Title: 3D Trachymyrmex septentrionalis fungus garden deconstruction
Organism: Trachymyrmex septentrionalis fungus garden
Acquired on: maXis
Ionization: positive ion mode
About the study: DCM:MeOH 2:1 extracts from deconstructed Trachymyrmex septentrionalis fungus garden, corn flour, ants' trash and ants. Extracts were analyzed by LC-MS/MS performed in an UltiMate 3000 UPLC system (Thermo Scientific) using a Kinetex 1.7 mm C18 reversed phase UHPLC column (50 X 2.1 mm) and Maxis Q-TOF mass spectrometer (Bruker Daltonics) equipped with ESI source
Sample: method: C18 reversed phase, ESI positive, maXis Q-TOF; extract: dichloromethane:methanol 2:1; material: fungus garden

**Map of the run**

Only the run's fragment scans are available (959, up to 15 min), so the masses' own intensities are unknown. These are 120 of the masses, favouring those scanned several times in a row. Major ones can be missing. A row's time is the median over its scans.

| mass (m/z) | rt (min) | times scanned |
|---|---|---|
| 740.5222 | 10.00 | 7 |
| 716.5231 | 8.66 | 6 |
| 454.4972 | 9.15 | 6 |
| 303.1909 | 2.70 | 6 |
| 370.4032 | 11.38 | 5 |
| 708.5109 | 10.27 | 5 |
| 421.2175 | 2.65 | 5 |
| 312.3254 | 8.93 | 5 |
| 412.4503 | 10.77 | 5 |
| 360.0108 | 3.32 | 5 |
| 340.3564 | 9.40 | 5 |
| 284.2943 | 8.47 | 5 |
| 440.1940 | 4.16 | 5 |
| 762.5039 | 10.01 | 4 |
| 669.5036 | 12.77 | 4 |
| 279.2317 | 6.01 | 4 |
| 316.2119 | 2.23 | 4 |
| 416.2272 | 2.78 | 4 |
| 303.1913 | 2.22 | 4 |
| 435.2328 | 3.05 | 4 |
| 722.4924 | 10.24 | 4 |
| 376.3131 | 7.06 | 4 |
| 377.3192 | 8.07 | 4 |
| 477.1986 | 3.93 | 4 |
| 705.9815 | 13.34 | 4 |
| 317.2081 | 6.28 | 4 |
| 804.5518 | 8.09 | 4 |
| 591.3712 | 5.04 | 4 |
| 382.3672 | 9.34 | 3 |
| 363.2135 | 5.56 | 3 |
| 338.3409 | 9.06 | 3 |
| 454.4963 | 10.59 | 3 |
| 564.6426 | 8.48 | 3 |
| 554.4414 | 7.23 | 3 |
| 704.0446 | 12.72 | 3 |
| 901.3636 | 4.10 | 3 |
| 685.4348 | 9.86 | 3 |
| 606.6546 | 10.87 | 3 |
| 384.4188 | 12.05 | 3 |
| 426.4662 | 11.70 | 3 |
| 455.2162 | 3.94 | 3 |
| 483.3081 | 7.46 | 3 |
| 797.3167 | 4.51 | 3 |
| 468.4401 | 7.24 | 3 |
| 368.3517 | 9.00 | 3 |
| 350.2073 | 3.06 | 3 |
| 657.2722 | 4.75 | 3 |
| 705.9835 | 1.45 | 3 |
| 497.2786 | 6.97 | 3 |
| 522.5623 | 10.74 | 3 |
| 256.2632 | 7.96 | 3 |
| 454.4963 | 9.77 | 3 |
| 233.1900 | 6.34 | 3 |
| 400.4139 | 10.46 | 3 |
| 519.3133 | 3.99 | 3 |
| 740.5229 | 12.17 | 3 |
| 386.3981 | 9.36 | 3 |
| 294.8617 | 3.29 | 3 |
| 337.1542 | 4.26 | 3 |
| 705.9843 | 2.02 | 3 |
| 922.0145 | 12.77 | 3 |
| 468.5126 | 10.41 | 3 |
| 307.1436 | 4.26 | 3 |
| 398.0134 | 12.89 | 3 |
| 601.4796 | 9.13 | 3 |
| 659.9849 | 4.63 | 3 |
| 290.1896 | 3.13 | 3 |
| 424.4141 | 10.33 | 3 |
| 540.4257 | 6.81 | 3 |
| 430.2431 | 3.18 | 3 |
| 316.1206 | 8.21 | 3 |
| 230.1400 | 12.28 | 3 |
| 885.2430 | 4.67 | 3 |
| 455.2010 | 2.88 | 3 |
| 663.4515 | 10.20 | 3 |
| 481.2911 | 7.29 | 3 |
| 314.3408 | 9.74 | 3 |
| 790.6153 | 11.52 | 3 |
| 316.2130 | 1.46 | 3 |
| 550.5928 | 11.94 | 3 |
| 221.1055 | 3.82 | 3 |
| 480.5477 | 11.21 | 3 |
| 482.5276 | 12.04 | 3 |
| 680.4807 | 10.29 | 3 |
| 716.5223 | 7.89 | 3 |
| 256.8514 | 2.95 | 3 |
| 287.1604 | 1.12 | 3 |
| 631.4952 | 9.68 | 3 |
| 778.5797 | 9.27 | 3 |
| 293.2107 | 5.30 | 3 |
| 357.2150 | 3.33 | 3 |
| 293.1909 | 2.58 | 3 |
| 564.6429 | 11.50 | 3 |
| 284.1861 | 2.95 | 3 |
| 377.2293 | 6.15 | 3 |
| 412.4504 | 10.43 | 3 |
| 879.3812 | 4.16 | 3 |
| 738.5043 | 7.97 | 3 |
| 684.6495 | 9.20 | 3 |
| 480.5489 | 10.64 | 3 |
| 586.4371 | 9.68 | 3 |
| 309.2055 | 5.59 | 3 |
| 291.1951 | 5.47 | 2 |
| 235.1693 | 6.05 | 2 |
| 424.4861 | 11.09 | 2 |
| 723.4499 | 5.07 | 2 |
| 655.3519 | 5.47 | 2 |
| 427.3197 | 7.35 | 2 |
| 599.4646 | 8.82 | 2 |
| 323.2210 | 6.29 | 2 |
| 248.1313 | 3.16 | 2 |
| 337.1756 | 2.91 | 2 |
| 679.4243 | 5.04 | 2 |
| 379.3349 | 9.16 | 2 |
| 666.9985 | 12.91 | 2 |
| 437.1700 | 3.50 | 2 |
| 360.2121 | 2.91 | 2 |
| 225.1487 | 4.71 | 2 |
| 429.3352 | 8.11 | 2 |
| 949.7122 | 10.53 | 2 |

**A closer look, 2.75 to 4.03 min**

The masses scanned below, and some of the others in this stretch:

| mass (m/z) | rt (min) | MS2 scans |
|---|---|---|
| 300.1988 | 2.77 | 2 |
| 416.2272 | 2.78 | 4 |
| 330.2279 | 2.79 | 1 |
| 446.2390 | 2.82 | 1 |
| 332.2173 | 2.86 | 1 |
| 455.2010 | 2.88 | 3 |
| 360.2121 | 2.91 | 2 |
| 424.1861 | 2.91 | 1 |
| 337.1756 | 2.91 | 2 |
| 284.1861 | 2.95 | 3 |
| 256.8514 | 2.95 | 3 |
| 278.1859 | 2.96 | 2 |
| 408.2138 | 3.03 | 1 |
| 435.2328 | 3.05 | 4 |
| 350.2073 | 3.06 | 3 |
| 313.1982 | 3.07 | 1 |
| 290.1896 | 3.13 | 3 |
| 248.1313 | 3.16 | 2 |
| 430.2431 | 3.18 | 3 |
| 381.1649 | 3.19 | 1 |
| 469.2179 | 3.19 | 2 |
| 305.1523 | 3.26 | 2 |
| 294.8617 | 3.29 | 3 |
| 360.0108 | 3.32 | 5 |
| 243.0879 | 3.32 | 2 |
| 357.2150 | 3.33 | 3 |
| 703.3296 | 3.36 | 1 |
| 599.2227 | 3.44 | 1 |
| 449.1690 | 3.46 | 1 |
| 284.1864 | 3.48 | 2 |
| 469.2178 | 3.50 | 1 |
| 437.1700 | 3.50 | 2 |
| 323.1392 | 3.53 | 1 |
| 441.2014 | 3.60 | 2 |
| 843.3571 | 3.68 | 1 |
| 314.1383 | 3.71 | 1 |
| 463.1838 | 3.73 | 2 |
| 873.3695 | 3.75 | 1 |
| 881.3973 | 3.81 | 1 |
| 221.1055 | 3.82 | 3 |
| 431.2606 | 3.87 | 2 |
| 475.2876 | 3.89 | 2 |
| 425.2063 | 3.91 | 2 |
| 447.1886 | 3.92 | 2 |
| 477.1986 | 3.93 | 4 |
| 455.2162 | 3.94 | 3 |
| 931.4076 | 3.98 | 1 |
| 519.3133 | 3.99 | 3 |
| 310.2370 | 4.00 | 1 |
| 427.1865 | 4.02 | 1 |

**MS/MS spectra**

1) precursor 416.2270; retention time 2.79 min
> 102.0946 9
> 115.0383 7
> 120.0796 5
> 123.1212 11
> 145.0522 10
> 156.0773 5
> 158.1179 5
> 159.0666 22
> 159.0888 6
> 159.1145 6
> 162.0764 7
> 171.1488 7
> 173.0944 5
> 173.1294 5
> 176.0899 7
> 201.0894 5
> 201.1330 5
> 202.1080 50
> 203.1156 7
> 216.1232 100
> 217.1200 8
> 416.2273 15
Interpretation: Likely formula C20H33NO8 ([M+H]+, ion C20H34NO8+). (p = 0.91).
Peak formulas, by exact mass:
115.0383 = C5H7O3+
158.1179 = C8H16NO2+
159.0666 = C7H11O4+
162.0764 = C6H12NO4+
202.1080 = C9H16NO4+
216.1232 = C10H18NO4+
416.2273 = precursor
Possible structures for C20H33NO8 [M+H]+ (probability):
0.17 COC(=O)CCC(=O)OCCN1C(C)(C)CC(OC(=O)CCC(=O)O)CC1(C)C (in silico)
0.83 none of these

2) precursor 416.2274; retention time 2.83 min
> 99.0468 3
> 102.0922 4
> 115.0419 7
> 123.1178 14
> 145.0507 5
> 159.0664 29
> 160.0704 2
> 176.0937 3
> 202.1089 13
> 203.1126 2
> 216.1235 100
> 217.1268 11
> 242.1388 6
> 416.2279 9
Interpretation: Likely formula C20H33NO8 ([M+H]+, ion C20H34NO8+). (p = 0.98).
Peak formulas, by exact mass:
123.1178 = C9H15+
145.0507 = C6H9O4+
159.0664 = C7H11O4+
202.1089 = C9H16NO4+
216.1235 = C10H18NO4+
242.1388 = C12H20NO4+
416.2279 = precursor
Possible structures for C20H33NO8 [M+H]+ (probability):
0.17 COC(=O)CCC(=O)OCCN1C(C)(C)CC(OC(=O)CCC(=O)O)CC1(C)C (in silico)
0.83 none of these

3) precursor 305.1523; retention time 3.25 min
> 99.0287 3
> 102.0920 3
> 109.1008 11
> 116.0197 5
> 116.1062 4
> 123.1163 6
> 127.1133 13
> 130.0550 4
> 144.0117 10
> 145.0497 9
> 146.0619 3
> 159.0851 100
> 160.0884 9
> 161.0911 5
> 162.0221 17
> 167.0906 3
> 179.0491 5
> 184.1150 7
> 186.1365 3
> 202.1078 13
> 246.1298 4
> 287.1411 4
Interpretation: Likely formula C13H24N2O4S ([M+H]+, ion C13H25N2O4S+). (p = 0.94). Likely class: Carboxylic acids and derivatives.
Peak formulas, by exact mass:
109.1008 = C8H13+
123.1163 = C9H15+
144.0117 = C5H6NO2S+
145.0497 = C6H9O4+
159.0851 = C8H15OS+
162.0221 = C5H8NO3S+
179.0491 = C5H11N2O3S+
184.1150 = C10H18NS+
202.1078 = C9H16NO4+

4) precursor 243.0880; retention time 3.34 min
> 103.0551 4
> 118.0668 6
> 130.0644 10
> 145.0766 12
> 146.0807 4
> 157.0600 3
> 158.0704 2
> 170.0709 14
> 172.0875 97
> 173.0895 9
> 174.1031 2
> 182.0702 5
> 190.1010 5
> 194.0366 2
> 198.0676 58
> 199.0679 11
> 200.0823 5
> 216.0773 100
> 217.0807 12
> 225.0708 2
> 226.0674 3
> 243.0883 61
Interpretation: Level 2: lumichrome | C12H10N4O2 | [M+H]+ | Cc1cc2nc3[nH]c(=O)[nH]c(=O)c3nc2cc1C Isomers are not excluded. (Organoheterocyclic compounds > Pteridines and derivatives).
Peak formulas, by exact mass:
103.0551 = C8H7+
145.0766 = C9H9N2+ (loss of C3H2N2O2)
170.0709 = C10H8N3+ (loss of C2H3NO2)
172.0875 = C10H10N3+ (loss of C2HNO2)
198.0676 = C11H8N3O+ (loss of CH3NO)
200.0823 = C11H10N3O+ (loss of HNCO)
216.0773 = C11H10N3O2+ (loss of HCN)
243.0883 = precursor

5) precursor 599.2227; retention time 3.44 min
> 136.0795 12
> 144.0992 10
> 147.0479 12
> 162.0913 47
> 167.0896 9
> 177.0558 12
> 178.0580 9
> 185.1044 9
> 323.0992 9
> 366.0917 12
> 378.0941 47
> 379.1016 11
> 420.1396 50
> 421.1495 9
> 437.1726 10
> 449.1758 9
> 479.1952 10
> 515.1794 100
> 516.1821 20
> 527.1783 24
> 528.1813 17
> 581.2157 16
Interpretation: Neutral losses: H2O to 581.2157. Formula candidates: C34H35N2O6S+, score 0.09.

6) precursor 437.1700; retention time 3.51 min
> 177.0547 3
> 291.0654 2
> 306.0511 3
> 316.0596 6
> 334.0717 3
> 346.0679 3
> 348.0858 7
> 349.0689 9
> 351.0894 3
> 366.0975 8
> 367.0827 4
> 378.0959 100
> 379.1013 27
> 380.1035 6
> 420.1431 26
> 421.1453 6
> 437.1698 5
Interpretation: Formula candidates: C16H29N4O8S+, score 0.30.

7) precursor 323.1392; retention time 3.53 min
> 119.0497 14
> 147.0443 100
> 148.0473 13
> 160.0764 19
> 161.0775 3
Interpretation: [M+H]+ of C19H18N2O3: N-(p-Coumaroyl) serotonin, O=C(C=Cc1ccc(O)cc1)NCCc1c[nH]c2ccc(O)cc12. (p = 0.93). Likely class: Indoles and derivatives.
Peak formulas, by exact mass:
119.0497 = C8H7O+ from *C=Cc1ccc(O)cc1
147.0443 = C9H7O2+ coumaroyl acylium
160.0764 = C10H10NO+ from *CCc1c[nH]c2ccc(O)cc12
Possible structures for C19H18N2O3 [M+H]+ (probability):
0.93 N-(p-Coumaroyl) serotonin, O=C(C=Cc1ccc(O)cc1)NCCc1c[nH]c2ccc(O)cc12
0.07 none of these

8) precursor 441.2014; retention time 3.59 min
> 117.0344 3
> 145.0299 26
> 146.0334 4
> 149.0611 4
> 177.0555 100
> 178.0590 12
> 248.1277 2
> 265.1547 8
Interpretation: Level 3: C24H28N2O6 | [M+H]+ | Diferuloyl putrescine or isomer | COc1cc(C=CC(=O)NCCCCNC(=O)C=Cc2ccc(O)c(OC)c2)ccc1O. Compound class: Phenols.
Peak formulas, by exact mass:
117.0344 = C8H5O+
145.0299 = C9H5O2+
149.0611 = C9H9O2+
177.0555 = C10H9O3+
248.1277 = C14H18NO3+
265.1547 = C14H21N2O3+

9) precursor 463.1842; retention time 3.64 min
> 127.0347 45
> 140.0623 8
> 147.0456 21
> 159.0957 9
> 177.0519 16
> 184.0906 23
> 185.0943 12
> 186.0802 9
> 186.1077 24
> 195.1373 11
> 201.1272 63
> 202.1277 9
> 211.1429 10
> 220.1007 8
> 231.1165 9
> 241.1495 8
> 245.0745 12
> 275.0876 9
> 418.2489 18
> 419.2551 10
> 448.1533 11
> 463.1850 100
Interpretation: [M+Na]+ of C24H28N2O6; a weak lead is Diferuloyl putrescine, COc1cc(C=CC(=O)NCCCCNC(=O)C=Cc2ccc(O)c(OC)c2)ccc1O or something close to it. This ion alone may not settle the call. (p = 0.69).
Peak formulas, by exact mass:
140.0623 = C11H8+•
147.0456 = C9H7O2+
185.0943 = C11H14NaO+
186.0802 = C11H10N2O+•
201.1272 = C14H17O+
211.1429 = C9H20N2NaO2+
220.1007 = C15H12N2+•
245.0745 = C7H14N2NaO6+
463.1850 = precursor

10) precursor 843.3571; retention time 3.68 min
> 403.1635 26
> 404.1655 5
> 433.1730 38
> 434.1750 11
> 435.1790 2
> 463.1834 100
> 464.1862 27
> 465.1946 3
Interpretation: Best ion formula, uncertain: C46H52N4NaO10+. (p = 0.78)

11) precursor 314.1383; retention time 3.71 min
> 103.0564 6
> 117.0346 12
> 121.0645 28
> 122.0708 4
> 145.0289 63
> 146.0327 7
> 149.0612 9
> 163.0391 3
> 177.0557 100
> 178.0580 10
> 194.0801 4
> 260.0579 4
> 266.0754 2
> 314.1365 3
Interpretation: Neutral formula C18H19NO4 ([M+H]+); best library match feruloyltyramine, SMILES COc1cc(C=CC(=O)NCCc2ccc(O)cc2)ccc1O. Stereochemistry is not determined. Compound class: Benzenoids / Phenols.
Peak formulas, by exact mass:
117.0346 = C8H5O+
121.0645 = C8H9O+ from *CCc1ccc(O)cc1
145.0289 = C9H5O2+
149.0612 = C9H9O2+ from *C=Cc1ccc(O)c(OC)c1
163.0391 = C9H7O3+ caffeoyl acylium
177.0557 = C10H9O3+ feruloyl acylium
314.1365 = precursor

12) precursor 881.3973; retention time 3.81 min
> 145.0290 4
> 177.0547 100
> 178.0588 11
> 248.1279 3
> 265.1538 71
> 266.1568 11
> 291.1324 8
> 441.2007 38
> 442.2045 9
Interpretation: The ion is C48H57N4O12+. (p = 0.97). Likely class: Cinnamic acids and derivatives.
Peak formulas, by exact mass:
145.0290 = C9H5O2+
177.0547 = C10H9O3+

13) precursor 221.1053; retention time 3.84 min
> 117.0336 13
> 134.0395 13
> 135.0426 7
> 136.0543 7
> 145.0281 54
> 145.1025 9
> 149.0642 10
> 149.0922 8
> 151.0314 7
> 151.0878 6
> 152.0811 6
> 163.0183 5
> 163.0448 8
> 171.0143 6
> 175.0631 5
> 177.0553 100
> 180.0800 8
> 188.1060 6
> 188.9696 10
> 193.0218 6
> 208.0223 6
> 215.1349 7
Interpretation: Small ions: 145.1025 C11H13+.

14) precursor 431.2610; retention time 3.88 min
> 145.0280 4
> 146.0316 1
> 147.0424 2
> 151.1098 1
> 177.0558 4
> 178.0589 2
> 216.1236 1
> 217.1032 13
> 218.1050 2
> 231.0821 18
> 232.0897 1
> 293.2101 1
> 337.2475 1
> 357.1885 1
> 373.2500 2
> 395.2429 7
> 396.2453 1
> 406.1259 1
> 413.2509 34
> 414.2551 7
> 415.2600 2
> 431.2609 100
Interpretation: Likely formula C20H40O8 ([M+Na]+, ion C20H40NaO8+). This scan alone may not settle the call. (p = 0.92).
Peak formulas, by exact mass:
145.0280 = C9H5O2+
177.0558 = C10H9O3+
357.1885 = C16H30NaO7+ (loss of C4H10O)
413.2509 = C20H38NaO7+ (loss of H2O)
431.2609 = precursor

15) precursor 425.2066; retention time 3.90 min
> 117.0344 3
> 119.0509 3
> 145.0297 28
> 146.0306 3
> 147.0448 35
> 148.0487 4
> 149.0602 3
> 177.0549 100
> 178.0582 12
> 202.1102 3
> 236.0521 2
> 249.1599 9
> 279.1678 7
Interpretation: Likely formula C24H28N2O5 ([M+H]+, ion C24H29N2O5+). (p = 0.98). Likely class: Cinnamic acids and derivatives.
Peak formulas, by exact mass:
145.0297 = C9H5O2+
147.0448 = C9H7O2+
177.0549 = C10H9O3+
249.1599 = C14H21N2O2+
Possible structures for C24H28N2O5 [M+H]+ (probability):
0.22 COc1cc(C=CC(=O)NCCCCCNC(=O)C=Cc2ccc(O)cc2)ccc1O (in silico)
0.78 none of these

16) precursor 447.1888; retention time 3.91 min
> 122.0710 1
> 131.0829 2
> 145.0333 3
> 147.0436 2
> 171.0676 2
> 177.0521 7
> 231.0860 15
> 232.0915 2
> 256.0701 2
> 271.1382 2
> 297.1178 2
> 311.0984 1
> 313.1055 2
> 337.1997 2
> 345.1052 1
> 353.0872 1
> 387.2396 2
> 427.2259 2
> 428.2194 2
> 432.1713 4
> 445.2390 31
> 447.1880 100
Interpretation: Appears at about the same time as scan 15, and together they fit one molecule, C24H28N2O5, as [M+H]+ there and [M+Na]+ here. That would make the ion C24H28N2NaO5+.

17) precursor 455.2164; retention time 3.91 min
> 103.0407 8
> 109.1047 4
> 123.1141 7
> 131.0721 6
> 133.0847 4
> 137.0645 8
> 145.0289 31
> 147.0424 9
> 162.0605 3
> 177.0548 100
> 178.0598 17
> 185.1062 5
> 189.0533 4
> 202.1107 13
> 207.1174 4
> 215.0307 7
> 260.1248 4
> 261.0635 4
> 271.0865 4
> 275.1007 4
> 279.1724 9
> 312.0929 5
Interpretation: Likely formula C25H30N2O6 ([M+H]+, ion C25H31N2O6+). (p = 0.84).
Peak formulas, by exact mass:
145.0289 = C9H5O2+
177.0548 = C10H9O3+
202.1107 = C12H14N2O+•
207.1174 = C16H15+
215.0307 = C7H7N2O6+
279.1724 = C15H23N2O3+
Possible structures for C25H30N2O6 [M+H]+ (probability):
0.07 COc1cc(C=CC(=O)CC(=O)C=Cc2ccc(OCCN)c(OC)c2)ccc1OCCN
0.05 COc1cc(C=CC(=O)N(C)CCCN(C)C(=O)C=Cc2ccc(O)c(OC)c2)ccc1O
0.88 none of these

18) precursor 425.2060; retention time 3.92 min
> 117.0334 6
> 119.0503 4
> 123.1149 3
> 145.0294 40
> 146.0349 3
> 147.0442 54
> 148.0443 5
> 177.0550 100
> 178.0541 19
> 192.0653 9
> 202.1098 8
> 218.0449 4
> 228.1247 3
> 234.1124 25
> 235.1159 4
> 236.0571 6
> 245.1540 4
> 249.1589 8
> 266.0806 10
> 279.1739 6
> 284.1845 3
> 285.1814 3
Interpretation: Likely formula C24H28N2O5 ([M+H]+, ion C24H29N2O5+). (p = 0.91). Likely class: Cinnamic acids and derivatives.
Peak formulas, by exact mass:
117.0334 = C8H5O+
145.0294 = C9H5O2+
147.0442 = C9H7O2+
177.0550 = C10H9O3+
192.0653 = C10H10NO3+
218.0449 = C11H8NO4+
234.1124 = C13H16NO3+
236.0571 = C11H10NO5+
266.0806 = C16H12NO3+
279.1739 = C20H23O+
Possible structures for C24H28N2O5 [M+H]+ (probability):
0.22 COc1cc(C=CC(=O)NCCCCCNC(=O)C=Cc2ccc(O)cc2)ccc1O (in silico)
0.78 none of these

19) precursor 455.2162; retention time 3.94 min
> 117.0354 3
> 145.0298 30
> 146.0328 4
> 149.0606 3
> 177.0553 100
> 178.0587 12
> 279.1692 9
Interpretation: Likely formula C25H30N2O6 ([M+H]+, ion C25H31N2O6+). (p = 1.00). Likely class: Cinnamic acids and derivatives.
Peak formulas, by exact mass:
145.0298 = C9H5O2+
177.0553 = C10H9O3+
Possible structures for C25H30N2O6 [M+H]+ (probability):
0.21 COc1cc(C=CC(=O)NCCCCCNC(=O)C=Cc2ccc(O)c(OC)c2)ccc1O (in silico)
0.79 none of these

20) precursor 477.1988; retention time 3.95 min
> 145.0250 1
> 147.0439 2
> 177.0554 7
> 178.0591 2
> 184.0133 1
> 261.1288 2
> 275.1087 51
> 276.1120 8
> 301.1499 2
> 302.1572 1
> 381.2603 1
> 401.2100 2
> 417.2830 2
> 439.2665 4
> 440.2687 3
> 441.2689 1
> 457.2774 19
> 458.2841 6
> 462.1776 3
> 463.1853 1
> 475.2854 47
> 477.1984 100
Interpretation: Appears at about the same time as scan 17, and together they fit one molecule, C25H30N2O6, as [M+H]+ there and [M+Na]+ here. So this ion is probably C25H30N2NaO6+.

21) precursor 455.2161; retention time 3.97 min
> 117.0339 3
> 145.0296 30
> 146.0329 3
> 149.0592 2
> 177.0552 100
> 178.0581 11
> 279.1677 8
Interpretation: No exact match. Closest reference: Diferuloyl putrescine, COc1cc(C=CC(=O)NCCCCNC(=O)C=Cc2ccc(O)c(OC)c2)ccc1O ([M+H]+ 441.2020), shifted by +14.0157 (+CH2). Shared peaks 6, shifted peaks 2. So [M+H]+ of C25H30N2O6. Most simply one more CH2 (methylated form or homolog), position undetermined. The link is tentative.
Peak formulas, by exact mass:
117.0339 = C8H5O+
145.0296 = C9H5O2+
149.0592 = C9H9O2+
177.0552 = C10H9O3+

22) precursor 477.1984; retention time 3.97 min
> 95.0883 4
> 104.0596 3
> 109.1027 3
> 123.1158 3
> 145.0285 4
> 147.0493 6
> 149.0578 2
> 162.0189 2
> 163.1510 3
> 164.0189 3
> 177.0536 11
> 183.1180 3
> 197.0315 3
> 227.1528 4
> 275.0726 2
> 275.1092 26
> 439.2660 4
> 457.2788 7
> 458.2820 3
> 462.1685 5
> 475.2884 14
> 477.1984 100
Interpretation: Appears at about the same time as scan 17, and the two masses fit one molecule, C25H30N2O6, as [M+H]+ there and [M+Na]+ here. That would make the ion C25H30N2NaO6+.
Peak formulas, by exact mass:
145.0285 = C9H5O2+
149.0578 = C7H10NaO2+
164.0189 = C4H6NO6+
177.0536 = C8H10NaO3+
183.1180 = C14H15+
227.1528 = C13H20N2Na+
275.0726 = C18H11O3+
275.1092 = C19H15O2+
477.1984 = precursor

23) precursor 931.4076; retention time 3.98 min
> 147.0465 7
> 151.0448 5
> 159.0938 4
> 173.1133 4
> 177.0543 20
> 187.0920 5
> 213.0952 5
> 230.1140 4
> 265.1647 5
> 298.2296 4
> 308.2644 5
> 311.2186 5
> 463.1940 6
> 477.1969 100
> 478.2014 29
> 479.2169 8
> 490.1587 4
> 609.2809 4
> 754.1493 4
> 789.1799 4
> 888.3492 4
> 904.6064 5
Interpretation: Elutes with scan 17, and the two masses fit one molecule, C25H30N2O6, as [M+H]+ there and [2M+Na]+ here. So this ion is probably C50H60N4NaO12+.
Peak formulas, by exact mass:
177.0543 = C10H9O3+
213.0952 = C6H14N4NaO3+
230.1140 = C9H16N3O4+

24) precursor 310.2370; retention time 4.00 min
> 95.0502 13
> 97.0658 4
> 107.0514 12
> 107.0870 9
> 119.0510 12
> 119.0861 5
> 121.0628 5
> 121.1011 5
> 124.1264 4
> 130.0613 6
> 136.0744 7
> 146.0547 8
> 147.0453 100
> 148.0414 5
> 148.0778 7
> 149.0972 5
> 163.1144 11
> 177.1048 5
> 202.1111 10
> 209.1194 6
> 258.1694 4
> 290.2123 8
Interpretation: Best ion formula, uncertain: C18H32NO3+. (p = 0.77).
Peak formulas, by exact mass:
95.0502 = C6H7O+
97.0658 = C6H9O+
119.0861 = C9H11+
121.1011 = C9H13+
147.0453 = C9H7O2+
149.0972 = C10H13O+
209.1194 = C12H17O3+

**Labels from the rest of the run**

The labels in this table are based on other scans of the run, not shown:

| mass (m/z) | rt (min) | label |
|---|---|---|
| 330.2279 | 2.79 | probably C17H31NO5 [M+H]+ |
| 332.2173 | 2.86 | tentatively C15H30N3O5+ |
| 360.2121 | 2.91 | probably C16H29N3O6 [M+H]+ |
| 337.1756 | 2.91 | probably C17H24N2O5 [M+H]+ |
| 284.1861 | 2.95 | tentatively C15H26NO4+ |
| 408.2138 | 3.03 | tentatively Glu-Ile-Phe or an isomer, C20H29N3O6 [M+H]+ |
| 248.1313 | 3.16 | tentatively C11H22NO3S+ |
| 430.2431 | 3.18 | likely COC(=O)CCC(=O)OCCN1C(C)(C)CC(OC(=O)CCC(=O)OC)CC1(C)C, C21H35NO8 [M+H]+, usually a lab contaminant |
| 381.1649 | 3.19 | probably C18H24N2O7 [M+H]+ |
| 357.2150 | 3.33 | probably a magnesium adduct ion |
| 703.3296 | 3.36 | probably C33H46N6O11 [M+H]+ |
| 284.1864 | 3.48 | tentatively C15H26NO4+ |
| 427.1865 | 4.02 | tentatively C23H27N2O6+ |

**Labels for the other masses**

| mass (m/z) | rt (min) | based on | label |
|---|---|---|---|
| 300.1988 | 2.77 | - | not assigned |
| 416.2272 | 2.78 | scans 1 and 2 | probably C20H33NO8 [M+H]+ |
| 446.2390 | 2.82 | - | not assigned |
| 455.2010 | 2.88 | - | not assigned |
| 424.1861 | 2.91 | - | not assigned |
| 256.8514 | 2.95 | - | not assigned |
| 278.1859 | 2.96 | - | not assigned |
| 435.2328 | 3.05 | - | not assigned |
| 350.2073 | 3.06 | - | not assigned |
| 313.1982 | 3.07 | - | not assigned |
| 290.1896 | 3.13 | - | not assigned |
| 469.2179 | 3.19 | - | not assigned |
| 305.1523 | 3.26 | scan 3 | probably C13H24N2O4S [M+H]+ |
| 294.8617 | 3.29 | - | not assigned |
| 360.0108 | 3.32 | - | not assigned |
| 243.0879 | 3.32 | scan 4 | putatively lumichrome, C12H10N4O2 [M+H]+ |
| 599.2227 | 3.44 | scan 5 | not assigned |
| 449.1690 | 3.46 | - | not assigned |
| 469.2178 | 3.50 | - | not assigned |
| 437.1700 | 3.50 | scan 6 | not assigned |
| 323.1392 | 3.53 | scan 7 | N-(p-Coumaroyl) serotonin, C19H18N2O3 [M+H]+ |
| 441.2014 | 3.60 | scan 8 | tentatively Diferuloyl putrescine or an isomer, C24H28N2O6 [M+H]+ |
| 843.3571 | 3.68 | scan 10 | tentatively C46H52N4NaO10+ |
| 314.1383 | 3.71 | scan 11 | putatively feruloyltyramine, C18H19NO4 [M+H]+ |
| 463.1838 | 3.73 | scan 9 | tentatively Diferuloyl putrescine or an isomer, C24H28N2O6 [M+Na]+ |
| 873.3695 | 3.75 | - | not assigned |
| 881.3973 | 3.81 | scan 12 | C48H57N4O12+ |
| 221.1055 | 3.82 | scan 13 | not assigned |
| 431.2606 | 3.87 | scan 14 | probably C20H40O8 [M+Na]+ |
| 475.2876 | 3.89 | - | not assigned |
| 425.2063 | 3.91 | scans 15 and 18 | probably C24H28N2O5 [M+H]+ |
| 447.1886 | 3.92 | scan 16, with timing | probably [M+Na]+ of the molecule that gives 425.2063 (C24H28N2O5) |
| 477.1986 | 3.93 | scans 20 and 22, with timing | probably [M+Na]+ of the molecule that gives 455.2162 (C25H30N2O6) |
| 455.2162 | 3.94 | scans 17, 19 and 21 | probably C25H30N2O6 [M+H]+ |
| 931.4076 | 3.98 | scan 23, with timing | probably [2M+Na]+ of the molecule that gives 455.2162 (C25H30N2O6) |
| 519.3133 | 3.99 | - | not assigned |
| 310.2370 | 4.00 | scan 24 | tentatively C18H32NO3+ |

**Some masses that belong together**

- At 3.91 min, 2 masses probably come from one molecule, C24H28N2O5: 425.2063 [M+H]+ and 447.1886 [M+Na]+.
- At 3.94 min, 3 masses probably come from one molecule, C25H30N2O6: 455.2162 [M+H]+, 477.1986 [M+Na]+ and 931.4076 [2M+Na]+.